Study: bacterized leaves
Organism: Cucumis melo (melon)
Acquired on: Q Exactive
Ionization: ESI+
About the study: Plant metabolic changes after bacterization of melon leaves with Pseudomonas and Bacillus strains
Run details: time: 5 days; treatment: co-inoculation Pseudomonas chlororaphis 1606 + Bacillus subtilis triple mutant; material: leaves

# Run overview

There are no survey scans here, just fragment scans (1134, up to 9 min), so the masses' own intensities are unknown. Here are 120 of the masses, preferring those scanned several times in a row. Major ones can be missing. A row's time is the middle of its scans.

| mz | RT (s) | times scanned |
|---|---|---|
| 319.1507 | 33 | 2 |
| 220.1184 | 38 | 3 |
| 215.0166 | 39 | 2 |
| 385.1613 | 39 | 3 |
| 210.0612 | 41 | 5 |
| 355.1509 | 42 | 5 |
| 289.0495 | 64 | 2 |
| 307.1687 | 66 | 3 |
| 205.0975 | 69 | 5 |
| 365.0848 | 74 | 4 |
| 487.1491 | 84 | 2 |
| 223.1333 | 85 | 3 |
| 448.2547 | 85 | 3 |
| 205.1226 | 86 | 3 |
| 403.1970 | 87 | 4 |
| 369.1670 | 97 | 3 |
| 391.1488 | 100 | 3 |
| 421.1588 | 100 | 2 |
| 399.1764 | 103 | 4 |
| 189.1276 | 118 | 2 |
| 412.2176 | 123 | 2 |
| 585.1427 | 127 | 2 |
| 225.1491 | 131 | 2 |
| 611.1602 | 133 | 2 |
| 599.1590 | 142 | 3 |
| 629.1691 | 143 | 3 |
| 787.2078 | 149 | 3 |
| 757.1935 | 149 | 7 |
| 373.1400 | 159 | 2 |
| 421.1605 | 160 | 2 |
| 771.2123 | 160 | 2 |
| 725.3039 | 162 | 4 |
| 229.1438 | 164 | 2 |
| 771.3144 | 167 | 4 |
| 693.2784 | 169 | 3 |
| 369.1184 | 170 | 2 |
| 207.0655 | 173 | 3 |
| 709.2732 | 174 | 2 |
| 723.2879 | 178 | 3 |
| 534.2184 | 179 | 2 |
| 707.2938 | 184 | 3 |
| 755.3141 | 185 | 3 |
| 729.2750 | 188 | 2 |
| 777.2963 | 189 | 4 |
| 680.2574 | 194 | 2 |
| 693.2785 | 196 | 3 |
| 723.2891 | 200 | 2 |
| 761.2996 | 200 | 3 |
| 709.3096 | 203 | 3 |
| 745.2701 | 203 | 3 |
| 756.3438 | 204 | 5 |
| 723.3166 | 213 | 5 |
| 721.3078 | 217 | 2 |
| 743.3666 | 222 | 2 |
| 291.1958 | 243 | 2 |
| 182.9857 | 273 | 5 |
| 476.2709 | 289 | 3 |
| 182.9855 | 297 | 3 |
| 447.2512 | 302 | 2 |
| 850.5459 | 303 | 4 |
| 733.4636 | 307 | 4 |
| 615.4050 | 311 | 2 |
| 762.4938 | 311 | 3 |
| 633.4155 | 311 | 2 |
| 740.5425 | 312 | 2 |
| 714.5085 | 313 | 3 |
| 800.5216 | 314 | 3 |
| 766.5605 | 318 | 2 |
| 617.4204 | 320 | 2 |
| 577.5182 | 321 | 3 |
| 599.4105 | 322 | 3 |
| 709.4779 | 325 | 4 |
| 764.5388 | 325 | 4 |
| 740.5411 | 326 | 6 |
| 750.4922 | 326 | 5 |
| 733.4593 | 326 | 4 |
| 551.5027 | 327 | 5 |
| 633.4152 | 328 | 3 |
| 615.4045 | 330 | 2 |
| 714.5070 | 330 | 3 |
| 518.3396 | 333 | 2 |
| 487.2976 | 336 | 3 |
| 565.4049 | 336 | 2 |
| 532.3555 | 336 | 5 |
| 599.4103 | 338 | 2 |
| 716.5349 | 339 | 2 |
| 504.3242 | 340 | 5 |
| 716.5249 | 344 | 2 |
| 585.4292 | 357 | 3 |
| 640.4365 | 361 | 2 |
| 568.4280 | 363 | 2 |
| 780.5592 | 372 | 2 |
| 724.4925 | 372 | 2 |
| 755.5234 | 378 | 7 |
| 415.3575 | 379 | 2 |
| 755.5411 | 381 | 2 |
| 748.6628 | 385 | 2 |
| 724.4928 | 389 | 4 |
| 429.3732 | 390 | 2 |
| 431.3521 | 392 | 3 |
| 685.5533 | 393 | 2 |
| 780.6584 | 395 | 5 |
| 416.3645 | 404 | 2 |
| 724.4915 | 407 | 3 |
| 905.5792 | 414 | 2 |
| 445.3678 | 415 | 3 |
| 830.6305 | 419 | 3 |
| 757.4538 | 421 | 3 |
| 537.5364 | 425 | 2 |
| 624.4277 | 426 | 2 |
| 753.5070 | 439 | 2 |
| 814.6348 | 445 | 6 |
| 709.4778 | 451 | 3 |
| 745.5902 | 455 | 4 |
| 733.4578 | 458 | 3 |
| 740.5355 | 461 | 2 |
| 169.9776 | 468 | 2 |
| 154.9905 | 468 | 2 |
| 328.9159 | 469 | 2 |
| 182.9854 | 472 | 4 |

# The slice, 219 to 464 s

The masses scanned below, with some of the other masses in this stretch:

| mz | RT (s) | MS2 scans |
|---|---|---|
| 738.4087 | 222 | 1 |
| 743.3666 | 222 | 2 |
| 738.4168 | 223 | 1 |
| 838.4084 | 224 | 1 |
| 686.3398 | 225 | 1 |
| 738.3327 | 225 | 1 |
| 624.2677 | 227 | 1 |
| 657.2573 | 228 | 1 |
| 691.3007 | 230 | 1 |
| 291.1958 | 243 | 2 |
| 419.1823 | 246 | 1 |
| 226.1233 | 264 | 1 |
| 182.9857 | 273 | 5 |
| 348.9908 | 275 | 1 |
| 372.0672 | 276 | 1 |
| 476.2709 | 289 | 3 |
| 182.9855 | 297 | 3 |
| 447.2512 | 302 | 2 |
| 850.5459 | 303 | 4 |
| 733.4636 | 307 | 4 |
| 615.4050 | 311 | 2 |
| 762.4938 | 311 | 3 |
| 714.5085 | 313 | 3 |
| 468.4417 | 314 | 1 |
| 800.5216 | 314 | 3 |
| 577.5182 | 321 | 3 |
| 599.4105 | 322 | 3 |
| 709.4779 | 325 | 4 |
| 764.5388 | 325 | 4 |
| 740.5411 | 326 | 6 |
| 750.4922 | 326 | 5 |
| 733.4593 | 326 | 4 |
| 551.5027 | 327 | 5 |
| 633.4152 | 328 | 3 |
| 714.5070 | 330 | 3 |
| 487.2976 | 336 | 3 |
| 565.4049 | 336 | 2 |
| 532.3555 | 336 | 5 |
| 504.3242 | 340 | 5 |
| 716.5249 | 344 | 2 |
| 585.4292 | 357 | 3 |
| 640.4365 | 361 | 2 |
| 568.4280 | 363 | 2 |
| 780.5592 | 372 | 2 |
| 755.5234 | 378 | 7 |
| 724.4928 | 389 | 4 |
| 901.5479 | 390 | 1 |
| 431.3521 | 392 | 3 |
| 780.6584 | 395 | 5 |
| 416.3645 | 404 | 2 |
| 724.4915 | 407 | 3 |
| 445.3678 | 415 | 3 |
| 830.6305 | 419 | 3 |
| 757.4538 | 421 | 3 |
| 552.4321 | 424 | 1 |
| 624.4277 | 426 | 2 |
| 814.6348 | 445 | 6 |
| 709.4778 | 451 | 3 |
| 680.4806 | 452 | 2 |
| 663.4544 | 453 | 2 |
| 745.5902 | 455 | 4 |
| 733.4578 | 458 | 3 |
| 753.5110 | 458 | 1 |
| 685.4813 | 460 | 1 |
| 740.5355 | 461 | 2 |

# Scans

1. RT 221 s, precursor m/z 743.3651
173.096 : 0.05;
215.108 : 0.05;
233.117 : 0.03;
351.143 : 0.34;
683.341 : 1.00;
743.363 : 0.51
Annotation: Tentatively Cucurbitacin B 2-O-beta-D-glucoside, CC(=O)OC(C)(C)C=CC(=O)C(C)(O)C1C(O)CC2(C)C3CC=C4C(CC(OC5OC(CO)C(O)C(O)C5O)C(=O)C4(C)C)C3(C)C(=O)CC12C or a related isomer (C38H56O13, [M+Na]+). Likely class: Steroids and steroid derivatives.
Annotated peaks:
173.096: C12H13O+
215.108: C14H15O2+
351.143: C16H24NaO7+
683.341: C36H52NaO11+ (loss of C2H4O2)
743.363: C38H56NaO13+ (precursor)

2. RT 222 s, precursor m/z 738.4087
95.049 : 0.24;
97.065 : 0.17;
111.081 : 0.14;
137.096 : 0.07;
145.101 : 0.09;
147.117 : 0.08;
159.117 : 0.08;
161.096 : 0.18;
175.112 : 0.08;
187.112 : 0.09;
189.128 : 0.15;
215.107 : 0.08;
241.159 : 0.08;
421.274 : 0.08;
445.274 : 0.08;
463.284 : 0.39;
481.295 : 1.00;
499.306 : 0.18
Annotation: Comes out with scan 1, and together they fit one molecule, C38H56O13, as [M+Na]+ there and [M+NH4]+ here. Putatively Cucurbitacin B 2-O-beta-D-glucoside (C38H56O13, [M+NH4]+): CC(=O)OC(C)(C)C=CC(=O)C(C)(O)C1C(O)CC2(C)C3CC=C4C(CC(OC5OC(CO)C(O)C(O)C5O)C(=O)C4(C)C)C3(C)C(=O)CC12C Stereochemistry is not determined.
Annotated peaks:
95.049: C6H7O+
97.065: C6H9O+
111.081: C7H11O+
137.096: C9H13O+
145.101: C11H13+
147.117: C11H15+
159.117: C12H15+
161.096: C11H13O+
175.112: C12H15O+
187.112: C13H15O+
189.128: C13H17O+
241.159: C17H21O+
421.274: C28H37O3+
481.295: C30H41O5+

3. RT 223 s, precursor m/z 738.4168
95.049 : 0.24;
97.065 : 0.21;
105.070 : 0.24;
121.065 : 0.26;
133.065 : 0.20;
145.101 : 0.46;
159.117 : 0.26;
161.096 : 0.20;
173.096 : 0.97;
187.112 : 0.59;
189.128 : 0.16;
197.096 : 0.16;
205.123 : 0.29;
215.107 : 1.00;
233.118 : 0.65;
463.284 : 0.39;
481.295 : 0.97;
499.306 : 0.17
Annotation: Tentative formulas, best first: C49H56NO5+ 0.08. Fragments with one fitting formula: 159.117 C12H15+, 145.101 C11H13+, 121.065 C8H9O+, 105.070 C8H9+, 97.065 C6H9O+, 95.049 C6H7O+.

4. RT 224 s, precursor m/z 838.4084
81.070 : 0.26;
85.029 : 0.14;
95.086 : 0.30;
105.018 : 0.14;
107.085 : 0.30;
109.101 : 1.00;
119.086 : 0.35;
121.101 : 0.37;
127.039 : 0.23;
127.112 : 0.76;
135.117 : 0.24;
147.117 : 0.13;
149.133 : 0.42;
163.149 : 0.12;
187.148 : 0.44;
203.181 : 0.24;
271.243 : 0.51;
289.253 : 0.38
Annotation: Fragments with one fitting formula: 163.149 C12H19+, 149.133 C11H17+, 147.117 C11H15+, 135.117 C10H15+, 127.112 C8H15O+, 127.039 C6H7O3+, 121.101 C9H13+, 119.086 C9H11+, 109.101 C8H13+, 107.085 C8H11+, 105.018 C3H5O4+, 95.086 C7H11+, 85.029 C4H5O2+, 81.070 C6H9+.

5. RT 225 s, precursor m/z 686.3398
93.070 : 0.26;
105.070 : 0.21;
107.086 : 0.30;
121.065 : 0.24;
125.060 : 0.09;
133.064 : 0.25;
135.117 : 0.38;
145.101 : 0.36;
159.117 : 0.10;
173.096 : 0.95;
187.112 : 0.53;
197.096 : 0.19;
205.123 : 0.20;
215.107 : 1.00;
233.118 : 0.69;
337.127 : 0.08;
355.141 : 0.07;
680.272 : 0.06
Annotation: Tentative formulas, best first: C33H52NO14+ 0.66. Top candidate: [M+NH4]+ of C33H48O14. If C33H52NO14+: peaks explained: 233.118 C14H17O3+, 215.107 C14H15O2+, 205.123 C13H17O2+, 197.096 C14H13O+, 187.112 C13H15O+, 173.096 C12H13O+, 159.117 C12H15+, 145.101 C11H13+, 135.117 C10H15+, 133.064 C9H9O+, 125.060 C7H9O2+, 121.065 C8H9O+, 107.086 C8H11+, 105.070 C8H9+, 93.070 C7H9+.

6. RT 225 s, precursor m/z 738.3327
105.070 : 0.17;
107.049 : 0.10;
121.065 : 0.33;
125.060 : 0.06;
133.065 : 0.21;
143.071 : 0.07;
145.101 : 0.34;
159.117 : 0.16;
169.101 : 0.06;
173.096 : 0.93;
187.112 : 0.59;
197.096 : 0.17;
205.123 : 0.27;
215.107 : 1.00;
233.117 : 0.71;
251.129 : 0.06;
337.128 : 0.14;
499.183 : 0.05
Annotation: Tentative formulas, best first: C36H52NO15+ 0.16; C29H57NO18P+ 0.10. Fragments with one fitting formula: 169.101 C13H13+, 159.117 C12H15+, 145.101 C11H13+, 143.071 C7H11O3+, 125.060 C7H9O2+, 121.065 C8H9O+, 107.049 C7H7O+, 105.070 C8H9+.

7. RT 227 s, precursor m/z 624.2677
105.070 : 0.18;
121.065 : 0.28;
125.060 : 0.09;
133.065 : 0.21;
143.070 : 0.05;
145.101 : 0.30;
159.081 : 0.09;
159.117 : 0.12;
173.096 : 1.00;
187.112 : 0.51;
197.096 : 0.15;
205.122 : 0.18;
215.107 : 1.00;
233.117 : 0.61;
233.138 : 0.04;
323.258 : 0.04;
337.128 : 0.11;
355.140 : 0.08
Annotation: Tentative formulas, best first: C30H42NO13+ 0.21. Fragments with one fitting formula: 159.117 C12H15+, 145.101 C11H13+, 125.060 C7H9O2+, 121.065 C8H9O+, 105.070 C8H9+.

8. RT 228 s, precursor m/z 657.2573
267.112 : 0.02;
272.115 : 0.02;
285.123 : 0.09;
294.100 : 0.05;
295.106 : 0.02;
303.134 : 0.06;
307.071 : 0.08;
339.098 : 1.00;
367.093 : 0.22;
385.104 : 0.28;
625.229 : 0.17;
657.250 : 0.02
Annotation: Ion formula probably C35H37N4O9+.
Annotated peaks:
285.123: C16H17N2O3+
303.134: C16H19N2O4+
307.071: C17H11N2O4+
339.098: C18H15N2O5+
367.093: C19H15N2O6+
385.104: C19H17N2O7+
625.229: C34H33N4O8+ (loss of CH4O)
657.250: C35H37N4O9+ (precursor)

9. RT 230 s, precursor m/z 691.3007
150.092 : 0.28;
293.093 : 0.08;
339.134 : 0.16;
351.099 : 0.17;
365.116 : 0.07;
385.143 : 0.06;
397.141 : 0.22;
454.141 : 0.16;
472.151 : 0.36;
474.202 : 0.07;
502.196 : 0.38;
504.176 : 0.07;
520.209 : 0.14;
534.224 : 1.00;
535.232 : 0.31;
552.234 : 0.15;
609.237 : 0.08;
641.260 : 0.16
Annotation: Ion formula probably C36H43N4O10+.
Annotated peaks:
150.092: C9H12NO+
339.134: C19H19N2O4+
351.099: C19H15N2O5+
385.143: C25H21O4+
397.141: C21H21N2O6+
472.151: C26H22N3O6+
474.202: C27H28N3O5+
502.196: C25H30N2O9+•
504.176: C27H26N3O7+ (loss of C9H17NO3)
520.209: C28H30N3O7+ (loss of C8H13NO3)
534.224: C29H32N3O7+ (loss of C7H11NO3)
535.232: C31H35O8+ (loss of C5H8N4O2)
552.234: C29H34N3O8+ (loss of C7H9NO2)
641.260: C35H37N4O8+

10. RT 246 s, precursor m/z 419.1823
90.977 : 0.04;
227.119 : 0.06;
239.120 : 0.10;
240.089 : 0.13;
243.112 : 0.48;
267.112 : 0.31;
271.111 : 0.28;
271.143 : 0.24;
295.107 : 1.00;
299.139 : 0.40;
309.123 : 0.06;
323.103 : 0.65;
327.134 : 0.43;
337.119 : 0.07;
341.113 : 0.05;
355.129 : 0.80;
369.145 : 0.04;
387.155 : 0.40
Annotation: Neutral losses: CH4O to 387.155, C6H12O6 to 239.120.

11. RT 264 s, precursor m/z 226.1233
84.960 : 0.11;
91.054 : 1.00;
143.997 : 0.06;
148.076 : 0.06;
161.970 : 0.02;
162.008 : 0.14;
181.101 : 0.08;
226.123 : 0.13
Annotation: Ion formula probably C15H16NO+.
Annotated peaks:
91.054: C7H7+ (loss of C8H9NO)
148.076: C9H10NO+ (loss of C6H6)
181.101: C14H13+ (loss of CH3NO)
226.123: C15H16NO+ (precursor)

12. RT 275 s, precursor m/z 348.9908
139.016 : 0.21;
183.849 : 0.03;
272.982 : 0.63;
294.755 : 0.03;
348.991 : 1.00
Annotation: Tentatively Tris(1-chloro-2-propyl)phosphate, CC(CCl)OP(=O)(OC(C)CCl)OC(C)CCl or a related isomer (C9H18Cl3O4P, [M+Na]+).
Ranked candidates for C9H18Cl3O4P [M+Na]+:
Tris(1-chloro-2-propyl)phosphate, CC(CCl)OP(=O)(OC(C)CCl)OC(C)CCl: 0.23
Tris(3-chloropropyl) phosphate, O=P(OCCCCl)(OCCCCl)OCCCCl: 0.08
Tris(2-chloropropyl) phosphate, CC(Cl)COP(=O)(OCC(C)Cl)OCC(C)Cl: 0.05
something else: 0.64

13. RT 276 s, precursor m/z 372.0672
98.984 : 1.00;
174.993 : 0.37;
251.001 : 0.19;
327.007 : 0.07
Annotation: Tentative formulas, best first: C9H20NNaO11P+ 0.29.

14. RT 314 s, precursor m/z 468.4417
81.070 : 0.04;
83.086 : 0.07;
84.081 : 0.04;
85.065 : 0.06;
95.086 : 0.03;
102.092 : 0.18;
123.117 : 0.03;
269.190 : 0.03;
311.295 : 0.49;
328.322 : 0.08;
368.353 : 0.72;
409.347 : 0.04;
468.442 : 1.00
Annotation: [M+H]+ of C29H57NO3; probably CCCCCCCCCCCCCCCCCC(=O)OCCN1C(C)(C)CC(O)CC1(C)C or a near isomer. Likely class: Fatty Acyls.
Annotated peaks:
81.070: C6H9+
83.086: C6H11+
84.081: C5H10N+
85.065: C5H9O+
102.092: C5H12NO+
123.117: C9H15+
311.295: C20H39O2+ (loss of C9H19NO)
328.322: C20H42NO2+ (loss of C9H16O)
368.353: C23H46NO2+ (loss of C6H12O)
468.442: C29H58NO3+ (precursor)

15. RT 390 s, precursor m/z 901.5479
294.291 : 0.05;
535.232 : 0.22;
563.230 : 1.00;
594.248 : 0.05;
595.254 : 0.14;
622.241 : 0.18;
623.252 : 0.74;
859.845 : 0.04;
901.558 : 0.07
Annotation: Ion formula probably C55H73N4O7+.
Ranked candidates for C55H72N4O7 [M+H]+:
C=CC1=C(C)C2=NC1=CC1=NC(=C(CC)C1=CO)C=c1[nH]c3c(c1C)C(=O)C(O)(C(=O)OC)C=3C1=NC(=C2)C(C)C1CCC(=O)OCC=C(C)CCCC(C)CCCC(C)CCCC(C)C: 0.50
something else: 0.50
Annotated peaks:
294.291: C18H36N3+
535.232: C29H33N3O7+•
563.230: C33H31N4O5+
595.254: C34H35N4O6+
622.241: C35H34N4O7+•
623.252: C35H35N4O7+
901.558: C55H73N4O7+ (precursor)

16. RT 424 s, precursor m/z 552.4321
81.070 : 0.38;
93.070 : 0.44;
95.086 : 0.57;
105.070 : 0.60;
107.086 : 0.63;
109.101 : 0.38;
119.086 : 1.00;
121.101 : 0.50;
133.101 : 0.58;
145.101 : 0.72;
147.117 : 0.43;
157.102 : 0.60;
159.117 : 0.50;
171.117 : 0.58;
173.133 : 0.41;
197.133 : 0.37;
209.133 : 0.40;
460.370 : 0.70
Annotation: Tentative formulas, best first: C38H54N3+ 0.19. Fragments with one fitting formula: 173.133 C13H17+, 171.117 C13H15+, 159.117 C12H15+, 157.102 C12H13+, 147.117 C11H15+, 145.101 C11H13+, 133.101 C10H13+, 121.101 C9H13+, 119.086 C9H11+, 109.101 C8H13+, 107.086 C8H11+, 105.070 C8H9+, 95.086 C7H11+, 93.070 C7H9+, 81.070 C6H9+.

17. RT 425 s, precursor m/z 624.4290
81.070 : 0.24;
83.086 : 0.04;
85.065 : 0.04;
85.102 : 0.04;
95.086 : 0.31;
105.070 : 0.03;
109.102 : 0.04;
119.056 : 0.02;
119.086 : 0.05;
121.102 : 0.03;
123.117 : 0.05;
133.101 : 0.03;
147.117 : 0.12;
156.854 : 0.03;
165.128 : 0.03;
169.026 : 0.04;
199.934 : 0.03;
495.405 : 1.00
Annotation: Fragments with one fitting formula: 147.117 C11H15+, 123.117 C9H15+, 119.086 C9H11+, 95.086 C7H11+, 81.070 C6H9+.

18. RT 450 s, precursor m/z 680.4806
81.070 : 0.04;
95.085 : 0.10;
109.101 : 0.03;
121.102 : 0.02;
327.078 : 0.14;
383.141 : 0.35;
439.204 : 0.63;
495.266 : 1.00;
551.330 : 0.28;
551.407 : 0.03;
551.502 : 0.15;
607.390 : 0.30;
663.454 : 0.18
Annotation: Tentatively Tris(2,4-di-tert-butylphenyl)phosphate, CC(C)(C)c1ccc(OP(=O)(Oc2ccc(C(C)(C)C)cc2C(C)(C)C)Oc2ccc(C(C)(C)C)cc2C(C)(C)C)c(C(C)(C)C)c1 (C42H63O4P, [M+NH4]+).
Ranked candidates for C42H63O4P [M+NH4]+:
Tris(2,4-di-tert-butylphenyl)phosphate, CC(C)(C)c1ccc(OP(=O)(Oc2ccc(C(C)(C)C)cc2C(C)(C)C)Oc2ccc(C(C)(C)C)cc2C(C)(C)C)c(C(C)(C)C)c1: 0.66
something else: 0.34
Annotated peaks:
81.070: C6H9+
95.085: C7H11+
327.078: C18H16O4P+
383.141: C22H24O4P+
439.204: C26H32O4P+
495.266: C30H40O4P+ (loss of C12H27N)
551.330: C34H48O4P+ (loss of C8H19N)
607.390: C38H56O4P+ (loss of C4H11N)
663.454: C42H64O4P+ (loss of NH3)

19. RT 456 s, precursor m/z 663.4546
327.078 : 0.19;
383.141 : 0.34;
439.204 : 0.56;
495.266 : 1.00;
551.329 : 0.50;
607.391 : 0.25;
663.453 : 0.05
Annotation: Comes out with scan 18, and together they fit one molecule, C42H63O4P, as [M+NH4]+ there and [M+H]+ here. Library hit: Tris(2,4-di-tert-butylphenyl)phosphate; C42H63O4P; [M+H]+; CC(C)(C)c1ccc(OP(=O)(Oc2ccc(C(C)(C)C)cc2C(C)(C)C)Oc2ccc(C(C)(C)C)cc2C(C)(C)C)c(C(C)(C)C)c1. Isomers are not excluded.
Annotated peaks:
383.141: C22H24O4P+
439.204: C26H32O4P+
495.266: C30H40O4P+ (loss of C12H24)
551.329: C34H48O4P+ (loss of C8H16)
607.391: C38H56O4P+ (loss of C4H8)
663.453: C42H64O4P+ (precursor)

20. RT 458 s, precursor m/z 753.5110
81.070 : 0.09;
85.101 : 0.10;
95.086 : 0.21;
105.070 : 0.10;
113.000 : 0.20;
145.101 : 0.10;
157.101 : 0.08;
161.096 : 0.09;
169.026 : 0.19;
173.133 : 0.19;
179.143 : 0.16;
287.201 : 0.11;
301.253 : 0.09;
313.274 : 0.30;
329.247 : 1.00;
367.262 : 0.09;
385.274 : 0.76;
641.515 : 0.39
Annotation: Tentative formulas, best first: C41H75N2O6P2+ 0.13. Fragments with one fitting formula: 173.133 C13H17+, 157.101 C12H13+, 145.101 C11H13+, 105.070 C8H9+, 95.086 C7H11+, 85.101 C6H13+, 81.070 C6H9+.

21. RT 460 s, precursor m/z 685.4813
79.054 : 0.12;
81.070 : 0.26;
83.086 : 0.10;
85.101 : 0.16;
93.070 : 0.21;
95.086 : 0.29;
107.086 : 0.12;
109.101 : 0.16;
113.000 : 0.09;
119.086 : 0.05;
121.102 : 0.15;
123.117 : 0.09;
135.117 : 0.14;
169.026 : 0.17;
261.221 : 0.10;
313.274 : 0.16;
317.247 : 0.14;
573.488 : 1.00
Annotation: Tentatively CCC=CCC=CCC=CCCCCCCCC(=O)OC(COC(=O)CCCCCCCCCCCCCCC)COP(=O)(O)OC or a related isomer (C38H69O8P, [M+H]+). Likely class: Glycerophospholipids.
Annotated peaks:
79.054: C6H7+
81.070: C6H9+
83.086: C6H11+
85.101: C6H13+
93.070: C7H9+
95.086: C7H11+
107.086: C8H11+
109.101: C8H13+
113.000: CH6O4P+
119.086: C9H11+
121.102: C9H13+
123.117: C9H15+
135.117: C10H15+
169.026: C4H10O5P+
261.221: C18H29O+
313.274: C19H37O3+
317.247: C21H33O2+
573.488: C37H65O4+ (loss of CH5O4P)

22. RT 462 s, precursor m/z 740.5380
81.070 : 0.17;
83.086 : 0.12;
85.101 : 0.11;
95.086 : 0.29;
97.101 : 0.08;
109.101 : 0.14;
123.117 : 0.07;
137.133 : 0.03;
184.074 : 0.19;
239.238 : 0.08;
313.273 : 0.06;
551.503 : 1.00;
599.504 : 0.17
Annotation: Tentative formulas, best first: C45H75NO5P+ 0.15. Fragments with one fitting formula: 123.117 C9H15+, 109.101 C8H13+, 97.101 C7H13+, 95.086 C7H11+, 85.101 C6H13+, 83.086 C6H11+, 81.070 C6H9+.

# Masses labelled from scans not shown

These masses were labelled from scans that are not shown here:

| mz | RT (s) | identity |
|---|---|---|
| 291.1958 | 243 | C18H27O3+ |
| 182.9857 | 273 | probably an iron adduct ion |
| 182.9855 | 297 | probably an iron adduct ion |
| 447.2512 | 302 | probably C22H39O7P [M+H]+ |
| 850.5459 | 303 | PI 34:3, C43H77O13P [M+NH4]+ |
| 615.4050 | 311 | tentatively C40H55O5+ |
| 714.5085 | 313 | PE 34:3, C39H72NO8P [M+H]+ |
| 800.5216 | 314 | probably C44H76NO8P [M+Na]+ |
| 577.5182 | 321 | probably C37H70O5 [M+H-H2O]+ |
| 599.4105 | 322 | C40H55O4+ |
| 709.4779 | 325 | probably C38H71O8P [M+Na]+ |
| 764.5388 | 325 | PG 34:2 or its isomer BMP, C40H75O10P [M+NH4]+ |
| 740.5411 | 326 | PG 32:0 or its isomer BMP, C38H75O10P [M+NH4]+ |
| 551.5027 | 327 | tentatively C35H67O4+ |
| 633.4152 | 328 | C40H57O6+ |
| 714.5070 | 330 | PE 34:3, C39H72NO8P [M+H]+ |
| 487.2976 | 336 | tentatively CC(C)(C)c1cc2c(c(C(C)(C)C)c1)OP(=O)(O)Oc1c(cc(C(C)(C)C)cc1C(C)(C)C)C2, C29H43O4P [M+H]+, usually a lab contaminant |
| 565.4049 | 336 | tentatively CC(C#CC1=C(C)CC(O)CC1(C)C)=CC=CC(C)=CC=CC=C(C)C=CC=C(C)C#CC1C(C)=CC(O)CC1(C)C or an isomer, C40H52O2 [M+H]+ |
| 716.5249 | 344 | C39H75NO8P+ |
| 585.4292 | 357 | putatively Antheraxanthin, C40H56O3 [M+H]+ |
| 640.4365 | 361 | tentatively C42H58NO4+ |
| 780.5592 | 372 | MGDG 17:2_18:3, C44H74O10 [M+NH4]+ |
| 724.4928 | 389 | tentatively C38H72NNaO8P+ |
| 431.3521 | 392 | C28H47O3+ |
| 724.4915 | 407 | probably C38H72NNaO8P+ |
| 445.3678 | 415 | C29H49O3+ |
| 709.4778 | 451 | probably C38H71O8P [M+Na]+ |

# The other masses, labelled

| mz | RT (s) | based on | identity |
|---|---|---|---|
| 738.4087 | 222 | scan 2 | putatively Cucurbitacin B 2-O-beta-D-glucoside or an isomer, C38H56O13 [M+NH4]+ |
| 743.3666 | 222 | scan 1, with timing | probably [M+Na]+ of the molecule that gives 738.4087 (putatively Cucurbitacin B 2-O-beta-D-glucoside or an isomer) |
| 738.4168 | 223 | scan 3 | unlabelled |
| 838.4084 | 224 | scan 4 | unlabelled |
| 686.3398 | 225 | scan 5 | unlabelled |
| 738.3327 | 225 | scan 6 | unlabelled |
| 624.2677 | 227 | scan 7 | unlabelled |
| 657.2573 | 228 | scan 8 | tentatively C35H37N4O9+ |
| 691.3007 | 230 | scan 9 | tentatively C36H43N4O10+ |
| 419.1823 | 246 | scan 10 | unlabelled |
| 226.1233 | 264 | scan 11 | tentatively C15H16NO+ |
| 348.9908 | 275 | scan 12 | tentatively Tris(1-chloro-2-propyl)phosphate or an isomer, C9H18Cl3O4P [M+Na]+, usually a lab contaminant |
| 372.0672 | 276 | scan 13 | unlabelled |
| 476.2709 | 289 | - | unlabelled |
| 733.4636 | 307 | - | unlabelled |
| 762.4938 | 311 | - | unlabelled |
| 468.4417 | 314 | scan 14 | likely CCCCCCCCCCCCCCCCCC(=O)OCCN1C(C)(C)CC(O)CC1(C)C or an isomer, C29H57NO3 [M+H]+, usually a lab contaminant |
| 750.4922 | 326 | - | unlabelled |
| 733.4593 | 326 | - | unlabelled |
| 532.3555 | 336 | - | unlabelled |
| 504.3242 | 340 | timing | probably [M+NH4]+ of the molecule that gives 487.2976 (C29H43O4P), usually a lab contaminant |
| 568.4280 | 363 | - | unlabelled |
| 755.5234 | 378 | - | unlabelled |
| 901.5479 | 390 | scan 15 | tentatively C55H73N4O7+ |
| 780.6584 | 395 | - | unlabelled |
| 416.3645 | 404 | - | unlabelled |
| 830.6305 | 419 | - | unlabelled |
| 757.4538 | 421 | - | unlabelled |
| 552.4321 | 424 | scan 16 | unlabelled |
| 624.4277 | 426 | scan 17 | unlabelled |
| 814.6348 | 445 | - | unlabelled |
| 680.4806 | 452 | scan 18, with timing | probably [M+NH4]+ of the molecule that gives 663.4544 (putatively Tris(2,4-di-tert-butylphenyl)phosphate), usually a lab contaminant |
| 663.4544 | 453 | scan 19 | putatively Tris(2,4-di-tert-butylphenyl)phosphate, C42H63O4P [M+H]+, usually a lab contaminant |
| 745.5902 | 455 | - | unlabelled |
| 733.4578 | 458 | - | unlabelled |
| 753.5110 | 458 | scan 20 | unlabelled |
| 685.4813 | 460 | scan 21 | tentatively CCC=CCC=CCC=CCCCCCCCC(=O)OC(COC(=O)CCCCCCCCCCCCCCC)COP(=O)(O)OC or an isomer, C38H69O8P [M+H]+ |
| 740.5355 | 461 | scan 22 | unlabelled |

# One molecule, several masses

- At 222 s, 2 masses probably come from one molecule, putatively Cucurbitacin B 2-O-beta-D-glucoside or an isomer (C38H56O13): 738.4087 [M+NH4]+ and 743.3666 [M+Na]+.
- At 336 s, 2 masses probably come from one molecule, tentatively CC(C)(C)c1cc2c(c(C(C)(C)C)c1)OP(=O)(O)Oc1c(cc(C(C)(C)C)cc1C(C)(C)C)C2 (C29H43O4P), usually a lab contaminant: 487.2976 [M+H]+ and 504.3242 [M+NH4]+.
- At 453 s, 2 masses probably come from one molecule, putatively Tris(2,4-di-tert-butylphenyl)phosphate (C42H63O4P), usually a lab contaminant: 663.4544 [M+H]+ and 680.4806 [M+NH4]+.